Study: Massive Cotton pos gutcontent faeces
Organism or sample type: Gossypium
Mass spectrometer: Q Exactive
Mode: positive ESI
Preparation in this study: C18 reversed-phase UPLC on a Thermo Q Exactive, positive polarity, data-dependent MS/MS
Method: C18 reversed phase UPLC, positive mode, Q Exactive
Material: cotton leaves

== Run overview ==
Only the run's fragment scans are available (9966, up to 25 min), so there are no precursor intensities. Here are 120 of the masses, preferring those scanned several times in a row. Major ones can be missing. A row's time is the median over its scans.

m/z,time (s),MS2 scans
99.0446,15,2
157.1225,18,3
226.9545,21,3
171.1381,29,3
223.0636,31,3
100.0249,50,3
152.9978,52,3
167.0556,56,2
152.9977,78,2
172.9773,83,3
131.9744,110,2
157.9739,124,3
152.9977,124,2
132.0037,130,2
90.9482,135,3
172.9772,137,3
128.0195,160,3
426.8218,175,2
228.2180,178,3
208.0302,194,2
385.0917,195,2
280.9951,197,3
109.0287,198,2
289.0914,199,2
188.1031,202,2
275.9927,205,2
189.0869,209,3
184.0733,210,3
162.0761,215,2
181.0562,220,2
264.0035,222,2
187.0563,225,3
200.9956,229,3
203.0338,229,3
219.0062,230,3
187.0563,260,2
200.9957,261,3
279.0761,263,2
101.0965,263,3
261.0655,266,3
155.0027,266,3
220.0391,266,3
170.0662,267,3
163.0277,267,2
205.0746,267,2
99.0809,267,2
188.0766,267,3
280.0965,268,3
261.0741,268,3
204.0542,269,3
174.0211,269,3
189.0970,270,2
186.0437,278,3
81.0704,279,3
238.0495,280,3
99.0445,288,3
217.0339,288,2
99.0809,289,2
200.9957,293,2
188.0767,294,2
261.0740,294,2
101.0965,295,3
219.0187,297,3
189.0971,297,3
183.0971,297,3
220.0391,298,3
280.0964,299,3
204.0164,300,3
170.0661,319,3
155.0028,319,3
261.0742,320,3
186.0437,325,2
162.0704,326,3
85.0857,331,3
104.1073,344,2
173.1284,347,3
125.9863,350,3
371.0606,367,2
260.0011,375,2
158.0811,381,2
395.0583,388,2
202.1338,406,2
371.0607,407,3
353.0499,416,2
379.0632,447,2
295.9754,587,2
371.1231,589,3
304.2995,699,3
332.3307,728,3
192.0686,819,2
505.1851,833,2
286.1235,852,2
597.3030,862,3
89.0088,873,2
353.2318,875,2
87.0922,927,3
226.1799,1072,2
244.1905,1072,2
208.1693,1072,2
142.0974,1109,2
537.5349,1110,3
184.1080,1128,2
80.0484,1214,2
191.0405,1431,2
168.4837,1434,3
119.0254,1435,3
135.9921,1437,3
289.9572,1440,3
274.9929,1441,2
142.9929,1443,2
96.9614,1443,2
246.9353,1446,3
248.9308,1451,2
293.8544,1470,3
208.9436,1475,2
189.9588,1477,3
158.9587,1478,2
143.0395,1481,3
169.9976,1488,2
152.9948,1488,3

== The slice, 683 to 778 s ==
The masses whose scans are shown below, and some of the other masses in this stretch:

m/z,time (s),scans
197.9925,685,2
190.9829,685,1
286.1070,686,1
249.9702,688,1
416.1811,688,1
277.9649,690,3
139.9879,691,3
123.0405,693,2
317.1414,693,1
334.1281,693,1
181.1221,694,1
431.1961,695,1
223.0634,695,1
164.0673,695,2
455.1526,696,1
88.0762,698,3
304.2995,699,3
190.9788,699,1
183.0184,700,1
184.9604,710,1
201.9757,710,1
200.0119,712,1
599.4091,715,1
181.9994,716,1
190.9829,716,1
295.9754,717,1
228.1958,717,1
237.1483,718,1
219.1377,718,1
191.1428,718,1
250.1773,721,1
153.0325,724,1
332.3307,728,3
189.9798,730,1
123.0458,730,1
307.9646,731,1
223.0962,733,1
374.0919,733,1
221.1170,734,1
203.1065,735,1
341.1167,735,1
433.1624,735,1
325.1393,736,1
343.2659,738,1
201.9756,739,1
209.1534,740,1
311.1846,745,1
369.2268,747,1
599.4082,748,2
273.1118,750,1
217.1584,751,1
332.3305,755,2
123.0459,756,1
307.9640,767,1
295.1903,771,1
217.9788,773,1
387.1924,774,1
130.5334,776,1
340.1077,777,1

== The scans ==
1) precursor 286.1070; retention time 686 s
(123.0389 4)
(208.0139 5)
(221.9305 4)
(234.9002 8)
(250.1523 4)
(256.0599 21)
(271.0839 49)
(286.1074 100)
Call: Likely formula C16H15NO4 ([M+H]+, ion C16H16NO4+). A better scan would help confirm this.
Peak formulas, by exact mass: 286.1074: C16H16NO4+ (precursor); 271.0839: C15H13NO4+•

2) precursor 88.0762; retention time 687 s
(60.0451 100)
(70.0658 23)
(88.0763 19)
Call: Likely formula C4H9NO ([M+H]+, ion C4H10NO+).
Chance of each structure for C4H9NO [M+H]+: N-ethylacetamide, CCNC(C)=O 0.32; Butyramide, CCCC(N)=O 0.08; something else 0.60
Peak formulas, by exact mass: 88.0763: C4H10NO+ (precursor); 70.0658: C4H8N+ (H2O lost); 60.0451: C2H6NO+ (C2H4 lost)

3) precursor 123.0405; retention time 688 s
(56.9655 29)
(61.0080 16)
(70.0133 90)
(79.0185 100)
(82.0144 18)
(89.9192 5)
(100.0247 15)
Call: Likely magnesium adduct ion: MgC4H7N2O+.

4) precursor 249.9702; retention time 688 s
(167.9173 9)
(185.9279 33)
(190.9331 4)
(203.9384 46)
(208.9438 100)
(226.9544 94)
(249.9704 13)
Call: Likely inorganic or metal-containing ion.

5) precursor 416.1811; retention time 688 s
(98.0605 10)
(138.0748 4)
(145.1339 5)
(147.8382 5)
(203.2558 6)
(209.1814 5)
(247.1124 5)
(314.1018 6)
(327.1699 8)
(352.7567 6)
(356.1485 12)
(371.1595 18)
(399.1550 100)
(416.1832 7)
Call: Ion formula probably C21H26N3O6+.
Peak formulas, by exact mass: 416.1832: C21H26N3O6+ (precursor); 399.1550: C21H23N2O6+ (NH3 lost); 247.1124: C18H15O+; 145.1339: C7H17N2O+; 98.0605: C5H8NO+

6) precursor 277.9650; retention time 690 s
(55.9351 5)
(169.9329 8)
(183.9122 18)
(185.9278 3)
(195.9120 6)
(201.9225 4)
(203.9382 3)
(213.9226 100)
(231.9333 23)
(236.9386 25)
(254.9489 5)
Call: Likely inorganic or metal-containing ion.

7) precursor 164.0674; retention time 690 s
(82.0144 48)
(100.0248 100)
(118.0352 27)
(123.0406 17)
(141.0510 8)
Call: Likely magnesium adduct ion: MgC6H10N3O+.

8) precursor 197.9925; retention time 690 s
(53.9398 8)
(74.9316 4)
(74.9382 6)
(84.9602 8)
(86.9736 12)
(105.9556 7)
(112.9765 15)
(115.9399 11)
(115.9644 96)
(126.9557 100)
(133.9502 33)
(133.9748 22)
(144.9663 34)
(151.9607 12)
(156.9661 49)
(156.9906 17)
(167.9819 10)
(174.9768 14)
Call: Likely inorganic or metal-containing ion.

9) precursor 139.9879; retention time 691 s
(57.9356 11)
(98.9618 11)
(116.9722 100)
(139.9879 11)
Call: Likely inorganic or metal-containing ion.

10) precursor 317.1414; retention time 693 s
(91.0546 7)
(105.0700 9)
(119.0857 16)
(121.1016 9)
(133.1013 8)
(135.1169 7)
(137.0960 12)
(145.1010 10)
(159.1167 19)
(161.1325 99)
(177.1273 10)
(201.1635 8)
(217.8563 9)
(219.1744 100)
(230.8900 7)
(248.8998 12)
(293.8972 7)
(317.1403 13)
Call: Ion formula C15H25O5S+; adduct and structure open.
Peak formulas, by exact mass: 317.1403: C15H25O5S+ (precursor); 219.1744: C15H23O+ (H2O4S lost); 177.1273: C12H17O+; 161.1325: C12H17+; 159.1167: C12H15+; 145.1010: C11H13+; 137.0960: C9H13O+; 135.1169: C10H15+; 133.1013: C10H13+; 121.1016: C9H13+; 119.0857: C9H11+; 105.0700: C8H9+; 91.0546: C7H7+

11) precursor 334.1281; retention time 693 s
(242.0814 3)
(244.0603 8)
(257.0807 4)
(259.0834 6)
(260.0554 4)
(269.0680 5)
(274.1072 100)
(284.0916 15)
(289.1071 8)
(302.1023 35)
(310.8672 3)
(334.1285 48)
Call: Ion formula C17H20NO6+; adduct and structure open.
Peak formulas, by exact mass: 334.1285: C17H20NO6+ (precursor); 302.1023: C16H16NO5+ (CH4O lost); 289.1071: C16H17O5+ (CH3NO lost); 284.0916: C16H14NO4+; 274.1072: C15H16NO4+ (C2H4O2 lost); 244.0603: C13H10NO4+ (C4H10O2 lost)

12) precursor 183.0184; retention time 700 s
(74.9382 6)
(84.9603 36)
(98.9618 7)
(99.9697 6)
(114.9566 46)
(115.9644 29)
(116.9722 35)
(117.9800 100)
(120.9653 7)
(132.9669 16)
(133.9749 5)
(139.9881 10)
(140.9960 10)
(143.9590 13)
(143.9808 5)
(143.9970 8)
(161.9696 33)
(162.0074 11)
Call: Likely inorganic or metal-containing ion.

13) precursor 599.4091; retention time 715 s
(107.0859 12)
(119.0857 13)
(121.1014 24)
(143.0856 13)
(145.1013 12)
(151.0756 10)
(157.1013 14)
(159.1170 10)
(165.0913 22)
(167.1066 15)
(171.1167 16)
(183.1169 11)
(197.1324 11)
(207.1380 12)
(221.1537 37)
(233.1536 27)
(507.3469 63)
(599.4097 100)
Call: Ion formula C40H55O4+; adduct and structure open.
Peak formulas, by exact mass: 599.4097: C40H55O4+ (precursor); 507.3469: C33H47O4+ (C7H8 lost); 233.1536: C15H21O2+; 221.1537: C14H21O2+; 207.1380: C13H19O2+; 197.1324: C15H17+; 183.1169: C14H15+; 171.1167: C13H15+; 167.1066: C10H15O2+; 165.0913: C10H13O2+; 159.1170: C12H15+; 157.1013: C12H13+; 151.0756: C9H11O2+; 145.1013: C11H13+; 143.0856: C11H11+; 121.1014: C9H13+; 119.0857: C9H11+; 107.0859: C8H11+

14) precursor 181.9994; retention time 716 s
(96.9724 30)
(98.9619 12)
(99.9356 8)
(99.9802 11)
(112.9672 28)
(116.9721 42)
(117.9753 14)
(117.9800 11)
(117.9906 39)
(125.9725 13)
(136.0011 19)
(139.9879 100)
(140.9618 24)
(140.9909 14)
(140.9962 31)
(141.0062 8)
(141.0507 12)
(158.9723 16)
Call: Likely inorganic or metal-containing ion.

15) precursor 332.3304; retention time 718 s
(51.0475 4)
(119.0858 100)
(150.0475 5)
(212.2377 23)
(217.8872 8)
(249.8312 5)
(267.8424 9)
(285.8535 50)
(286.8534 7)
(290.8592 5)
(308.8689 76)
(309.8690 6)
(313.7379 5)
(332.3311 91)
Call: Ion formula probably C23H42N+.

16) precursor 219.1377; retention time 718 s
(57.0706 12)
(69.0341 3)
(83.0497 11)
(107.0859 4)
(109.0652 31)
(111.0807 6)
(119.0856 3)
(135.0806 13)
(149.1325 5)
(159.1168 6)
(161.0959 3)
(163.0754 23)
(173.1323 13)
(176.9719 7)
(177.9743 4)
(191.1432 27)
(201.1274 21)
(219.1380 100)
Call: Ion formula C14H19O2+; adduct and structure open.
Peak formulas, by exact mass: 219.1380: C14H19O2+ (precursor); 201.1274: C14H17O+ (H2O lost); 191.1432: C13H19O+ (CO lost); 173.1323: C13H17+ (CH2O2 lost); 163.0754: C10H11O2+ (C4H8 lost); 161.0959: C11H13O+ (C3H6O lost); 159.1168: C12H15+ (C2H4O2 lost); 149.1325: C11H17+ (C3H2O2 lost); 135.0806: C9H11O+ (C5H8O lost); 119.0856: C9H11+; 111.0807: C7H11O+; 109.0652: C7H9O+; 107.0859: C8H11+; 83.0497: C5H7O+; 69.0341: C4H5O+; 57.0706: C4H9+

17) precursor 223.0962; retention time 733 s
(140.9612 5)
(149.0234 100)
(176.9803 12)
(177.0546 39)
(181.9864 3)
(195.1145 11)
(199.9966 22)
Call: Diethyl phthalate, CCOC(=O)c1ccccc1C(=O)OCC or a close isomer (C12H14O4, [M+H]+). Class: Benzene and substituted derivatives.
Chance of each structure for C12H14O4 [M+H]+: Diethyl phthalate, CCOC(=O)c1ccccc1C(=O)OCC 0.47; something else 0.53
Peak formulas, by exact mass: 177.0546: C10H9O3+ (C2H6O lost); 149.0234: C8H5O3+ (C4H10O lost)

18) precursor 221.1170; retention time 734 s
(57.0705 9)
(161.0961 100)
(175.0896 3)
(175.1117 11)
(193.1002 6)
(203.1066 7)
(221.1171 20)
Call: Ion formula C13H17O3+; adduct and structure open.
Peak formulas, by exact mass: 221.1171: C13H17O3+ (precursor); 203.1066: C13H15O2+ (H2O lost); 175.1117: C12H15O+ (CH2O2 lost); 161.0961: C11H13O+ (C2H4O2 lost); 57.0705: C4H9+

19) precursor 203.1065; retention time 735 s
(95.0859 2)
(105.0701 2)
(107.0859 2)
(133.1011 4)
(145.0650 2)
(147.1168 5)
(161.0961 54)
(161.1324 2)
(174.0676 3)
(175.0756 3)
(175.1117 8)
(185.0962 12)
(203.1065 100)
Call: Ion formula C13H15O2+; adduct and structure open.
Peak formulas, by exact mass: 203.1065: C13H15O2+ (precursor); 185.0962: C13H13O+ (H2O lost); 175.1117: C12H15O+ (CO lost); 175.0756: C11H11O2+ (C2H4 lost); 161.0961: C11H13O+ (C2H2O lost); 147.1168: C11H15+ (C2O2 lost); 133.1011: C10H13+ (C3H2O2 lost); 105.0701: C8H9+ (C5H6O2 lost)

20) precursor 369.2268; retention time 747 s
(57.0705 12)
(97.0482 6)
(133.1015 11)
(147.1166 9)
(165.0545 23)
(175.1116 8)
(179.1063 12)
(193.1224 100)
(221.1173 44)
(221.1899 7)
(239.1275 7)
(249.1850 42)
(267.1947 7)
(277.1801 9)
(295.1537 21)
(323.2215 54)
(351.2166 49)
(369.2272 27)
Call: Ion formula C20H33O6+; adduct and structure open.
Peak formulas, by exact mass: 369.2272: C20H33O6+ (precursor); 351.2166: C20H31O5+ (H2O lost); 323.2215: C19H31O4+ (CH2O2 lost); 277.1801: C17H25O3+ (C3H8O3 lost); 249.1850: C16H25O2+; 221.1899: C15H25O+; 221.1173: C13H17O3+; 193.1224: C12H17O2+; 179.1063: C11H15O2+; 175.1116: C12H15O+; 165.0545: C9H9O3+; 147.1166: C11H15+; 133.1015: C10H13+; 57.0705: C4H9+

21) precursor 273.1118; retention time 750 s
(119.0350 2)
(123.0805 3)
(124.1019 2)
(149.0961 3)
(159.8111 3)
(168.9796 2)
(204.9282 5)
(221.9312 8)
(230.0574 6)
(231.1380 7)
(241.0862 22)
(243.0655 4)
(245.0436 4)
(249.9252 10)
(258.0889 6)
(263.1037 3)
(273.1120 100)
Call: Ion formula C16H17O4+; adduct and structure open.
Peak formulas, by exact mass: 273.1120: C16H17O4+ (precursor); 258.0889: C15H14O4+•; 243.0655: C14H11O4+ (C2H6 lost); 241.0862: C15H13O3+ (CH4O lost); 230.0574: C13H10O4+•; 149.0961: C10H13O+; 123.0805: C8H11O+; 119.0350: C4H7O4+

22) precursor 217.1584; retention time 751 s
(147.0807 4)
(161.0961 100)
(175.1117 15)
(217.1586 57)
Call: Ion formula C15H21O+; adduct and structure open.
Peak formulas, by exact mass: 217.1586: C15H21O+ (precursor); 175.1117: C12H15O+ (C3H6 lost); 161.0961: C11H13O+ (C4H8 lost); 147.0807: C10H11O+ (C5H10 lost)

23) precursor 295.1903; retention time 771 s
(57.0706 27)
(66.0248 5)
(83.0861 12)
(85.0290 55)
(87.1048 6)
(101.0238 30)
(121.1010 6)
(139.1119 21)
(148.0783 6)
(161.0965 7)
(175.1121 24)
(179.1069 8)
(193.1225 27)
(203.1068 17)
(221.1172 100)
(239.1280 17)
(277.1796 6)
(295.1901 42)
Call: Likely formula C17H26O4 ([M+H]+, ion C17H27O4+).
Peak formulas, by exact mass: 295.1901: C17H27O4+ (precursor); 277.1796: C17H25O3+ (H2O lost); 239.1280: C13H19O4+ (C4H8 lost); 221.1172: C13H17O3+ (C4H10O lost); 193.1225: C12H17O2+; 179.1069: C11H15O2+; 175.1121: C12H15O+; 161.0965: C11H13O+; 139.1119: C9H15O+; 121.1010: C9H13+; 101.0238: C4H5O3+; 85.0290: C4H5O2+; 83.0861: C6H11+; 57.0706: C4H9+

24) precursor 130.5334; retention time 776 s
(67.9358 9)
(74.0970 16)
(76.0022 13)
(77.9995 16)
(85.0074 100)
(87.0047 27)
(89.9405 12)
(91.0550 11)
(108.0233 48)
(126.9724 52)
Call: No formula scored well. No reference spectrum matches.

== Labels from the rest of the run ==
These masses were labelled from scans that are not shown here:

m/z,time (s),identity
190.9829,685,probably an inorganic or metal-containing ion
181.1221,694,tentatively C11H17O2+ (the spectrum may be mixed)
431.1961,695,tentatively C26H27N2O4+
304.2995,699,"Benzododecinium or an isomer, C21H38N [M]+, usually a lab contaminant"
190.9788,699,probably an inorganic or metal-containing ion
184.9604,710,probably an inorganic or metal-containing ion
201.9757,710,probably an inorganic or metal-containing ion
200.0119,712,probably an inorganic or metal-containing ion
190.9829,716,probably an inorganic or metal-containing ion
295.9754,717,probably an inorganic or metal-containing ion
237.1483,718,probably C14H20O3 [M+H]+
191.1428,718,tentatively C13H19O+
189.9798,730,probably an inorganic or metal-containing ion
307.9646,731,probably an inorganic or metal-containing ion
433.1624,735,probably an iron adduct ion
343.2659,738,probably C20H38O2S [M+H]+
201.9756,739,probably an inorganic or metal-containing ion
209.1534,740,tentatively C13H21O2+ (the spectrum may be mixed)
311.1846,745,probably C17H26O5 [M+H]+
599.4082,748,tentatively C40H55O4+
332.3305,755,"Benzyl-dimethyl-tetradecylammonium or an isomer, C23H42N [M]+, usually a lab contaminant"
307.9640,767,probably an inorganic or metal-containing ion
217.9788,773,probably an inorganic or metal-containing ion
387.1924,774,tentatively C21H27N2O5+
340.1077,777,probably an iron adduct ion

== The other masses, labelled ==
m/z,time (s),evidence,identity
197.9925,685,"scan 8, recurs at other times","probably an inorganic or metal-containing ion (perhaps background, or a peak's tail)"
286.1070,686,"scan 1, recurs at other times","probably C16H15NO4 [M+H]+ (perhaps background, or a peak's tail)"
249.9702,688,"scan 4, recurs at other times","probably an inorganic or metal-containing ion (perhaps background, or a peak's tail)"
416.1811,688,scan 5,tentatively C21H26N3O6+
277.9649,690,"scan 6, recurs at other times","probably an inorganic or metal-containing ion (perhaps background, or a peak's tail)"
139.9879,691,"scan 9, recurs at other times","probably an inorganic or metal-containing ion (perhaps background, or a peak's tail)"
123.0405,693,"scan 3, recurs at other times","probably a magnesium adduct ion (perhaps background, or a peak's tail)"
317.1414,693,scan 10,C15H25O5S+
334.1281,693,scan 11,C17H20NO6+
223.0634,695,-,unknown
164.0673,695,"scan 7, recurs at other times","probably a magnesium adduct ion (perhaps background, or a peak's tail)"
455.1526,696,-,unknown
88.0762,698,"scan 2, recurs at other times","probably C4H9NO [M+H]+ (perhaps background, or a peak's tail)"
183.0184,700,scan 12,probably an inorganic or metal-containing ion
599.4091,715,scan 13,C40H55O4+
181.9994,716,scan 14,probably an inorganic or metal-containing ion
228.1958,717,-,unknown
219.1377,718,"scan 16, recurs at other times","C14H19O2+ (perhaps background, or a peak's tail)"
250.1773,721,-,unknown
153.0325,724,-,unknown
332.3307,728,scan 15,tentatively C23H42N+
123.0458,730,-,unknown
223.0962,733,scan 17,"Diethyl phthalate or an isomer, C12H14O4 [M+H]+, usually a lab contaminant"
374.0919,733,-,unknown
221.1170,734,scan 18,C13H17O3+
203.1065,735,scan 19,C13H15O2+
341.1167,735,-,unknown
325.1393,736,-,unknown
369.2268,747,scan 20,C20H33O6+
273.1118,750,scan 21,C16H17O4+
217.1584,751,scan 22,C15H21O+
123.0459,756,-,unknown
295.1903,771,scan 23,probably C17H26O4 [M+H]+
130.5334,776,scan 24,unknown